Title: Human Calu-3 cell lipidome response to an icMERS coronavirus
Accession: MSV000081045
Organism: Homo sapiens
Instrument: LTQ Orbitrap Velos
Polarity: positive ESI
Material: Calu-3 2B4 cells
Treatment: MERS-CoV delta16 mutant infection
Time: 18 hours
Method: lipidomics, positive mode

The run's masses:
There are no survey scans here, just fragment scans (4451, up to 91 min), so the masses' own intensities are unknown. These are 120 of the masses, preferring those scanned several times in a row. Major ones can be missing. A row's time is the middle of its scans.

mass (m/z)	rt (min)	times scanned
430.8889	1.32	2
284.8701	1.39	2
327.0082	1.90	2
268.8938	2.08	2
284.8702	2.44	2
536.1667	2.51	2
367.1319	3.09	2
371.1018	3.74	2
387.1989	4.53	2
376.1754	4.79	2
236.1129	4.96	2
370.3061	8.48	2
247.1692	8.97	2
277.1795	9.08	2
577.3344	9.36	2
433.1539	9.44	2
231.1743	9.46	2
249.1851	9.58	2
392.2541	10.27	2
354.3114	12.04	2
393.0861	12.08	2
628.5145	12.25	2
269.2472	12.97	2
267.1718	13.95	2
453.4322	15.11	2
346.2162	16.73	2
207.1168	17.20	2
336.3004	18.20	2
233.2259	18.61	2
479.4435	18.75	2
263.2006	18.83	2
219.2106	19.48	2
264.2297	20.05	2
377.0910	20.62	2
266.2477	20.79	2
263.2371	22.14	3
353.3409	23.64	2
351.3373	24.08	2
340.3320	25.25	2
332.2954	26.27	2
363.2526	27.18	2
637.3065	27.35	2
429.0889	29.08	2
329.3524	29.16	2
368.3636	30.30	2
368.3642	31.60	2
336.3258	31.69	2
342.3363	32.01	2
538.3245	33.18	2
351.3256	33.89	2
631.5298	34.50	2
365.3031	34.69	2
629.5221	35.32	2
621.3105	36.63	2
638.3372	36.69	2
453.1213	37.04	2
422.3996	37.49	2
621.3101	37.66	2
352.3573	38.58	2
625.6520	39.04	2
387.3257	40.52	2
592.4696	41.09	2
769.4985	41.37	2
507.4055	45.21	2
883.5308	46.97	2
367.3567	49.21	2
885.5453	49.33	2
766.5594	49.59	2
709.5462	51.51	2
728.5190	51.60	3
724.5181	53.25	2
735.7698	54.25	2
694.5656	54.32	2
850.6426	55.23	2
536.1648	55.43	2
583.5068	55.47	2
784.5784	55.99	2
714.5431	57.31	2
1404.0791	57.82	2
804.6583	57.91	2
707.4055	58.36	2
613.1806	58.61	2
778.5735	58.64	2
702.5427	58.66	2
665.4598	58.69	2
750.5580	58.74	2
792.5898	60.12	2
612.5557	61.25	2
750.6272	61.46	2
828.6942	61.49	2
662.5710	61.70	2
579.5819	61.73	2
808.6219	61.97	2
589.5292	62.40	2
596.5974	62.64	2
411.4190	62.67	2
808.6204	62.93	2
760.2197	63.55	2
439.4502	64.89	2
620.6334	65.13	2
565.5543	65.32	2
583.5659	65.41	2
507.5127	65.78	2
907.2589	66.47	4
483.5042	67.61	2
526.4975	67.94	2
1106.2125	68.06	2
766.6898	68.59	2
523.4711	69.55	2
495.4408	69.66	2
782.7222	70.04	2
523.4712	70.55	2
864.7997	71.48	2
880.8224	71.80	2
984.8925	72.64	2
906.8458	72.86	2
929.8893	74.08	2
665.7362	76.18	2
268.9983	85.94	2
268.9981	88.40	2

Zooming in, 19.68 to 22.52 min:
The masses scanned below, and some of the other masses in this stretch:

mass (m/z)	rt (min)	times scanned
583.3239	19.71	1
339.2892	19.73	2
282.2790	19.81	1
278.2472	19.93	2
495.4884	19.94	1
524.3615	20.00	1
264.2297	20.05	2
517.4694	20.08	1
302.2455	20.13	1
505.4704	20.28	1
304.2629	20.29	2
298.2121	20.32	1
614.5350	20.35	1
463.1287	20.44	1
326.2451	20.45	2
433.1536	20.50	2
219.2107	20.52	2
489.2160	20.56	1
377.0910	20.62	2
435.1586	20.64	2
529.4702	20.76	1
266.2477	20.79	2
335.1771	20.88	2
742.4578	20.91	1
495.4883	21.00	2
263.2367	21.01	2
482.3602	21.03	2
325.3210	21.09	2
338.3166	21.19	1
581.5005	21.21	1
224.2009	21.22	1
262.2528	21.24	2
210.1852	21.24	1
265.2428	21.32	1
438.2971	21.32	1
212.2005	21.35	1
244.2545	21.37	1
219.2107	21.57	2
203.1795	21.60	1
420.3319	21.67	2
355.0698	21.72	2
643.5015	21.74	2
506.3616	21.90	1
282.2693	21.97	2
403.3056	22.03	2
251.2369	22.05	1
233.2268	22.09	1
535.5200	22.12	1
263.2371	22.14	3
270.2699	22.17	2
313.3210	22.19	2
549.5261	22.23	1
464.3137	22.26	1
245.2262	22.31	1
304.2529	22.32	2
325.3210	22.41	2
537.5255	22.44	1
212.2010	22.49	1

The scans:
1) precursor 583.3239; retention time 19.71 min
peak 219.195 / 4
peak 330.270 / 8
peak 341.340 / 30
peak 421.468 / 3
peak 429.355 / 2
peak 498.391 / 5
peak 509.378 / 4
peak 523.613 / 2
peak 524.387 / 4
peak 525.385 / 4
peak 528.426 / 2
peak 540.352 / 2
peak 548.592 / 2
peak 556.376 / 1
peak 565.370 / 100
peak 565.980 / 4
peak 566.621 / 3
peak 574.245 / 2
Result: Ion formula probably C32H48NaO8+. Some main peaks are unassigned, so the spectrum may be mixed.

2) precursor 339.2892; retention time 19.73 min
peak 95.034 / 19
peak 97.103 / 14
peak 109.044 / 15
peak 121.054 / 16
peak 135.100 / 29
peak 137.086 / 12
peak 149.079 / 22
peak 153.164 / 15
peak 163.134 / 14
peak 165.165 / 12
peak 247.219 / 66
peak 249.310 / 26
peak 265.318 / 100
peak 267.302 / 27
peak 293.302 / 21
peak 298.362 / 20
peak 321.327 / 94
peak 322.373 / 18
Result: Ion formula C21H39O3+; adduct and structure open. A better scan would help confirm this.

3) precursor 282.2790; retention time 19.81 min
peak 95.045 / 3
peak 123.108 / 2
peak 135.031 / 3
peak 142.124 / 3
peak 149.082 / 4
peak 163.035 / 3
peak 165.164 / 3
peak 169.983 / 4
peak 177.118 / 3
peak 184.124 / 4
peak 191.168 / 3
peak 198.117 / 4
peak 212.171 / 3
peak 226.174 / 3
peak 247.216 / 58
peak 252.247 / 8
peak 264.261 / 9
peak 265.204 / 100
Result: Ion formula probably C18H36NO+. Some main peaks are unassigned, so the spectrum may be mixed.

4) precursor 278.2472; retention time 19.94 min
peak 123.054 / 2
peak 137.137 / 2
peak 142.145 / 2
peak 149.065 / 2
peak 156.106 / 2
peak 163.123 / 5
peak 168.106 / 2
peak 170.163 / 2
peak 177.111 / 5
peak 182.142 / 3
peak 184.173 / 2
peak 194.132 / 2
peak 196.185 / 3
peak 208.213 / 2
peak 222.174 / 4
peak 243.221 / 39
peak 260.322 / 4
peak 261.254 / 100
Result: Ion formula C18H32NO+; adduct and structure open. A better scan would help confirm this. Some main peaks are unassigned, so the spectrum may be mixed.

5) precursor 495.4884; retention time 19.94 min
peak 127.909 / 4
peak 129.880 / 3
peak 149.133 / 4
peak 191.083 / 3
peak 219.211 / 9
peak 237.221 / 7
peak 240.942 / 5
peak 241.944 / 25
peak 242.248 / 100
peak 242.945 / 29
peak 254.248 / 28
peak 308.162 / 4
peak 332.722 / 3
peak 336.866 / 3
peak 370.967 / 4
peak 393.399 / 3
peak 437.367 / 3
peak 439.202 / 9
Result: Formula candidates: C31H63N2O2+, score 0.16.

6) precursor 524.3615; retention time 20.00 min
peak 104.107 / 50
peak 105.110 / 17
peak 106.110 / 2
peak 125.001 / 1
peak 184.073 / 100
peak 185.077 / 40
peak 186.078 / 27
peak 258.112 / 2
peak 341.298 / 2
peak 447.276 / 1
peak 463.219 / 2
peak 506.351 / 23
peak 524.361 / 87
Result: Ion formula probably C26H53NO7P+. What was isolated is the M+2 isotope of that ion. (p = 0.82)

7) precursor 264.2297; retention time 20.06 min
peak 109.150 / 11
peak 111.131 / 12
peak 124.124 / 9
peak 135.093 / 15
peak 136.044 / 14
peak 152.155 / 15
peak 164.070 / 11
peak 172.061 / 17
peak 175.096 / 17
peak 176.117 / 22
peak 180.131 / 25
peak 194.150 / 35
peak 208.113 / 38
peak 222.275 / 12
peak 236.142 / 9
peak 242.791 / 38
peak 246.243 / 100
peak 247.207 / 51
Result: Ion formula probably C15H31NNaO+. This ion alone may not settle the call.

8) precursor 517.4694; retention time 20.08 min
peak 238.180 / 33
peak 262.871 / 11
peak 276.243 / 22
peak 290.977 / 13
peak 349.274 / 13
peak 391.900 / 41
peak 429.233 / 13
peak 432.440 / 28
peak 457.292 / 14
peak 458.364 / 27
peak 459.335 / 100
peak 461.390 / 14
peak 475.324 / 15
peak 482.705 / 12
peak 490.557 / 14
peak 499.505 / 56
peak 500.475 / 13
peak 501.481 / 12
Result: Ion formula probably C31H62N2NaO2+. This ion alone may not settle the call.

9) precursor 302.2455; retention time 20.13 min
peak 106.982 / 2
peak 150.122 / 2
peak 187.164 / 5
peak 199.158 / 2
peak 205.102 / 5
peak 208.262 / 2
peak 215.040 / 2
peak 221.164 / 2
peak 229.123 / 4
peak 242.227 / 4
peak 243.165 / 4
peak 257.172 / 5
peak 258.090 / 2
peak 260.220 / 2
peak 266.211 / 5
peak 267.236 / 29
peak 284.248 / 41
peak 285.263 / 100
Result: Ion formula probably C18H33NNaO+. This ion alone may not settle the call.

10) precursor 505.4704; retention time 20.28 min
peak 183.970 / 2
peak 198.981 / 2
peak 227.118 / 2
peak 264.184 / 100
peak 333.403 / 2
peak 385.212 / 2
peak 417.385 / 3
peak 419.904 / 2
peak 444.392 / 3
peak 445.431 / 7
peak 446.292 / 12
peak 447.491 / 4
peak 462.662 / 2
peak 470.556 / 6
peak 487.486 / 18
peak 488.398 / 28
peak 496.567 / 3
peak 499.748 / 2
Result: Ion formula probably C30H62N2NaO2+. This ion alone may not settle the call.

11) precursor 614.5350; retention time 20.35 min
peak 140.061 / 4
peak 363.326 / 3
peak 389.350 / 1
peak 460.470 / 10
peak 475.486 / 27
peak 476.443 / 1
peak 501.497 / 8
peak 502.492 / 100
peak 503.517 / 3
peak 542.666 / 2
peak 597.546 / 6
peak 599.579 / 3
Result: Likely inorganic or metal-containing ion. A better scan would help confirm this. (p = 0.78)

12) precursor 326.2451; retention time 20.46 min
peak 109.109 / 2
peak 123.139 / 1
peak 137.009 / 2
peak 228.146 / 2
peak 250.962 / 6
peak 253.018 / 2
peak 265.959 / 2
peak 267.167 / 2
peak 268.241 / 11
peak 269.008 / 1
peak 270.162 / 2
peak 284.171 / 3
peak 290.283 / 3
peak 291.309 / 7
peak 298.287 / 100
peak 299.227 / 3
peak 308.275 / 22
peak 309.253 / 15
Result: Ion formula probably C20H33NNaO+. This ion alone may not settle the call.

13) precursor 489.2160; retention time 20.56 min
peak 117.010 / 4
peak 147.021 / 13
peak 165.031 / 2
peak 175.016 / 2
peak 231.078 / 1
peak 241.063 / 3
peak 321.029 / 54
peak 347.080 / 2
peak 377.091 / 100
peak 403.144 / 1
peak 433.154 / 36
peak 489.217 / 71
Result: Formula candidates: C23H39O7P2+, score 0.36; C28H35NaO4P+, score 0.09. Mass differences fit C4H8 to 433.154.

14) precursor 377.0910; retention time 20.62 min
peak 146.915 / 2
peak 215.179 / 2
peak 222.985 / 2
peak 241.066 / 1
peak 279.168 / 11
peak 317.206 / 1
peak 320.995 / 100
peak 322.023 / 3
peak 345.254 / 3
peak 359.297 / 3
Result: Likely calcium adduct ion: CaC17H21O7+. A better scan would help confirm this. (p = 0.77)

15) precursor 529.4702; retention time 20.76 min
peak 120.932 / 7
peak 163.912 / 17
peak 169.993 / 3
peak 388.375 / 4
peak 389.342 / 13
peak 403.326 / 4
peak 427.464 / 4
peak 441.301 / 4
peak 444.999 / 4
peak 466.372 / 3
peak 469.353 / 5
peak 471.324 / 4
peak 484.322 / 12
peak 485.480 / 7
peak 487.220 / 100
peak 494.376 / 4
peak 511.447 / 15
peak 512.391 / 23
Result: Ion formula probably C32H62N2NaO2+. This ion alone may not settle the call. Some main peaks are unassigned, so the spectrum may be mixed.

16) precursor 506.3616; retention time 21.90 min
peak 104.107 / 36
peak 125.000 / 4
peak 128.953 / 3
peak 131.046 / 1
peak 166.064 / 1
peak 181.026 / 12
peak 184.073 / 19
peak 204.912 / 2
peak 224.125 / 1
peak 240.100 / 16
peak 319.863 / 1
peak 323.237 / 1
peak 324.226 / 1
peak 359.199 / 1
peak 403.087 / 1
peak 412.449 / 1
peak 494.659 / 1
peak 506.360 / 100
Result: Lipid LPC O-18:2 (C26H52NO6P, [M+H]+); chains and positions are not fixed. (p = 0.92).
Annotated peaks:
- 506.360 C26H53NO6P+ (precursor)
- 240.100 C8H19NO5P+
- 184.073 C5H15NO4P+
- 181.026 C5H10O5P+
- 125.000 C2H6O4P+
- 104.107 C5H14NO+

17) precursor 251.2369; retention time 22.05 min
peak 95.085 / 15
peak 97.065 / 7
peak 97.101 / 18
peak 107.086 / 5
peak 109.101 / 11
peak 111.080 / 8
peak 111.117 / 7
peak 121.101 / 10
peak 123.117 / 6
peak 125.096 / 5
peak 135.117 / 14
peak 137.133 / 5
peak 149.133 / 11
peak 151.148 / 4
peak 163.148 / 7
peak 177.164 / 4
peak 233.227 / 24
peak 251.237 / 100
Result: Level 3: related to the [M+H-H2O]+ ion of Lactobacillic acid, CCCCCCC1CC1CCCCCCCCCC(=O)O, with -C2H4 (-28.0313 Da). Ion formula C17H31O+.
Annotated peaks:
- 251.237 C17H31O+ (precursor)
- 233.227 C17H29+ loss of H2O
- 177.164 C13H21+ loss of C4H10O
- 163.148 C12H19+ loss of C5H12O
- 151.148 C11H19+
- 149.133 C11H17+
- 137.133 C10H17+
- 135.117 C10H15+
- 125.096 C8H13O+
- 123.117 C9H15+
- 121.101 C9H13+
- 111.117 C8H15+
- 111.080 C7H11O+
- 109.101 C8H13+
- 107.086 C8H11+
- 97.101 C7H13+
- 97.065 C6H9O+
- 95.085 C7H11+

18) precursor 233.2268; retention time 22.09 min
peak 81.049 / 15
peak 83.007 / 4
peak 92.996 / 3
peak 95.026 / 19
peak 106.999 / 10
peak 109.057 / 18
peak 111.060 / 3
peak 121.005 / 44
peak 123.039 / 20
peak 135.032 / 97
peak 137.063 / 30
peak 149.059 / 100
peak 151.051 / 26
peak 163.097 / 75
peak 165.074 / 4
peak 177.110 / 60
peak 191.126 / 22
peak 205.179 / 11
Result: Ion formula probably C17H29+. A better scan would help confirm this. Some main peaks are unassigned, so the spectrum may be mixed.

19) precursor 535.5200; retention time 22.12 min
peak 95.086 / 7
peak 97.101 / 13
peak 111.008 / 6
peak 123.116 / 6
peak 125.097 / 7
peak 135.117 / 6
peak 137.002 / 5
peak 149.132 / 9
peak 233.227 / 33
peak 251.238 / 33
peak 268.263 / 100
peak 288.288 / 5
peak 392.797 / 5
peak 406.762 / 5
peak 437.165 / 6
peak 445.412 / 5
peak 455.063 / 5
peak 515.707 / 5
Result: Ion formula probably C34H67N2O2+. (p = 0.81).
Annotated peaks:
- 268.263 C17H34NO+
- 251.238 C17H31O+
- 233.227 C17H29+
- 149.132 C11H17+
- 135.117 C10H15+
- 125.097 C8H13O+
- 123.116 C9H15+
- 97.101 C7H13+
- 95.086 C7H11+

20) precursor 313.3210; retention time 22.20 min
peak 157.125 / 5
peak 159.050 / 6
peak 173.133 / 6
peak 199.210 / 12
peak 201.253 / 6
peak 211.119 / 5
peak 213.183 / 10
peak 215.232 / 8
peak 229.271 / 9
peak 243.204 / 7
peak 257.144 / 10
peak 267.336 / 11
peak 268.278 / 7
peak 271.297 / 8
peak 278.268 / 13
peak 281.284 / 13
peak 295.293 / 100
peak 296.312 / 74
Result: Ion formula C19H41N2O+; adduct and structure open. A better scan would help confirm this. Some main peaks are unassigned, so the spectrum may be mixed.

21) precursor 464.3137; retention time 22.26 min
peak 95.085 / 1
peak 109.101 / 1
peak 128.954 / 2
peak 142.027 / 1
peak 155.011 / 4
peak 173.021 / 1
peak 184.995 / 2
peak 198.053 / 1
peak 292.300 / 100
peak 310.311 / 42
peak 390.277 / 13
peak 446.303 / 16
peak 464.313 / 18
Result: Lipid LPE O-18:2 (C23H46NO6P, [M+H]+); chains and positions are not fixed. (p = 0.94).
Annotated peaks:
- 464.313 C23H47NO6P+ (precursor)
- 446.303 C23H45NO5P+ loss of H2O
- 390.277 C20H41NO4P+ loss of C3H6O2
- 310.311 C20H40NO+
- 292.300 C20H38N+

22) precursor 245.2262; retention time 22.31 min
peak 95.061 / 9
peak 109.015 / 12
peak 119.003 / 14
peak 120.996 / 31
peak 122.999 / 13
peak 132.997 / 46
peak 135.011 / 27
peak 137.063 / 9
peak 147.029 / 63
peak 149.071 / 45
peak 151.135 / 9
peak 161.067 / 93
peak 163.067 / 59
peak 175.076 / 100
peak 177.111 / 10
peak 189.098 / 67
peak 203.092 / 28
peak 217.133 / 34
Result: Ion formula C18H29+; adduct and structure open. This ion alone may not settle the call. Some main peaks are unassigned, so the spectrum may be mixed.

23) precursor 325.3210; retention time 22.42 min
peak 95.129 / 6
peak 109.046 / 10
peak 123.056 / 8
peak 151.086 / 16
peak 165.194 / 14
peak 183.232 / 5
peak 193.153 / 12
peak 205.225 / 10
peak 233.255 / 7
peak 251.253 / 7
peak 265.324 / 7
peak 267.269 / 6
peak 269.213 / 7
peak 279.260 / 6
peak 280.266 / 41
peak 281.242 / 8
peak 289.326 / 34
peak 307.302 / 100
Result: Ion formula C20H41N2O+; adduct and structure open. A better scan would help confirm this. Some main peaks are unassigned, so the spectrum may be mixed.

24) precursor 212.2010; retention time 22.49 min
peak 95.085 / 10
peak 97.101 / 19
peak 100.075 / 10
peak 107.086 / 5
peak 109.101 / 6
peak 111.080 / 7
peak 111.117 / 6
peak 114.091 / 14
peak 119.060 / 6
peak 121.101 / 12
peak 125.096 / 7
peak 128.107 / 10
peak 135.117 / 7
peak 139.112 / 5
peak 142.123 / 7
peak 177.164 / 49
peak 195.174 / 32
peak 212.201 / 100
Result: Ion formula C13H26NO+; adduct and structure open. (p = 0.99).
Annotated peaks:
- 212.201 C13H26NO+ (precursor)
- 195.174 C13H23O+ loss of NH3
- 177.164 C13H21+ loss of H2O + NH3
- 142.123 C8H16NO+ loss of C5H10
- 139.112 C9H15O+ loss of C4H11N
- 135.117 C10H15+
- 128.107 C7H14NO+ loss of C6H12
- 125.096 C8H13O+ loss of C5H13N
- 114.091 C6H12NO+ loss of C7H14
- 111.117 C8H15+
- 111.080 C7H11O+
- 109.101 C8H13+
- 107.086 C8H11+
- 100.075 C5H10NO+
- 97.101 C7H13+
- 95.085 C7H11+

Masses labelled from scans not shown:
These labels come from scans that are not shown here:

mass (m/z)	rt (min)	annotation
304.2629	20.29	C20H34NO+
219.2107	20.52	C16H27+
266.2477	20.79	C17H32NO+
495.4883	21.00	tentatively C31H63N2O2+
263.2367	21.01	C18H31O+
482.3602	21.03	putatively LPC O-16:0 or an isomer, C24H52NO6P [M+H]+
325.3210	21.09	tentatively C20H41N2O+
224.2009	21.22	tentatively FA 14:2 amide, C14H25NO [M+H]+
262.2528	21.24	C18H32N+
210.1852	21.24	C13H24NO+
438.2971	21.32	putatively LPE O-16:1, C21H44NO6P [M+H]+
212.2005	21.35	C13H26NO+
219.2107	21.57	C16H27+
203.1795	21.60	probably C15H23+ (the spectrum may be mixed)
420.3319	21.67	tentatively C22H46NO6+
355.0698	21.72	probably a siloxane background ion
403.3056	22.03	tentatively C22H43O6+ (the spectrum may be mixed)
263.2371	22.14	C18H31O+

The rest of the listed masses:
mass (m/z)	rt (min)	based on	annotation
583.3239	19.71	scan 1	tentatively C32H48NaO8+ (the spectrum may be mixed)
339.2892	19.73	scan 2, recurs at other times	probably C21H39O3+ (perhaps background, or a peak's tail)
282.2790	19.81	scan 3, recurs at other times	tentatively C18H36NO+ (the spectrum may be mixed) (perhaps background, or a peak's tail)
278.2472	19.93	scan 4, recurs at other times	probably C18H32NO+ (the spectrum may be mixed) (perhaps background, or a peak's tail)
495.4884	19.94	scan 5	unknown
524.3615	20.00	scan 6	perhaps an isotope peak of C26H53NO7P+
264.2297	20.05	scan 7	tentatively C15H31NNaO+
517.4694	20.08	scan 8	tentatively C31H62N2NaO2+
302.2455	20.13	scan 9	tentatively C18H33NNaO+
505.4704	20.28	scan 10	tentatively C30H62N2NaO2+
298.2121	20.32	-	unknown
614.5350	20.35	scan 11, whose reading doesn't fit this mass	unknown
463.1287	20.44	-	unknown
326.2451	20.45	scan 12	tentatively C20H33NNaO+
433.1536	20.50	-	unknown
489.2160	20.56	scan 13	unknown
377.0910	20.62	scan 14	probably a calcium adduct ion
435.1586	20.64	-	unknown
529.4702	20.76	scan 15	tentatively C32H62N2NaO2+ (the spectrum may be mixed)
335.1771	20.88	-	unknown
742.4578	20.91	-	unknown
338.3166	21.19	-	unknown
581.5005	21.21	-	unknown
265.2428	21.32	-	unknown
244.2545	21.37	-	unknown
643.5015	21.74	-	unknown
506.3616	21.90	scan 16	LPC O-18:2, C26H52NO6P [M+H]+
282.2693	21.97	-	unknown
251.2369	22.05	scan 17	C17H31O+
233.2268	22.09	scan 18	tentatively C17H29+ (the spectrum may be mixed)
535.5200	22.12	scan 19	tentatively C34H67N2O2+
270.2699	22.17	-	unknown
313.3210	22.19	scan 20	probably C19H41N2O+ (the spectrum may be mixed)
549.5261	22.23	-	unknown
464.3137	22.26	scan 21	LPE O-18:2, C23H46NO6P [M+H]+
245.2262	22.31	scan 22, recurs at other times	probably C18H29+ (the spectrum may be mixed) (perhaps background, or a peak's tail)
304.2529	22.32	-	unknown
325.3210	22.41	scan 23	probably C20H41N2O+ (the spectrum may be mixed)
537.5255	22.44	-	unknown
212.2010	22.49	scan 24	C13H26NO+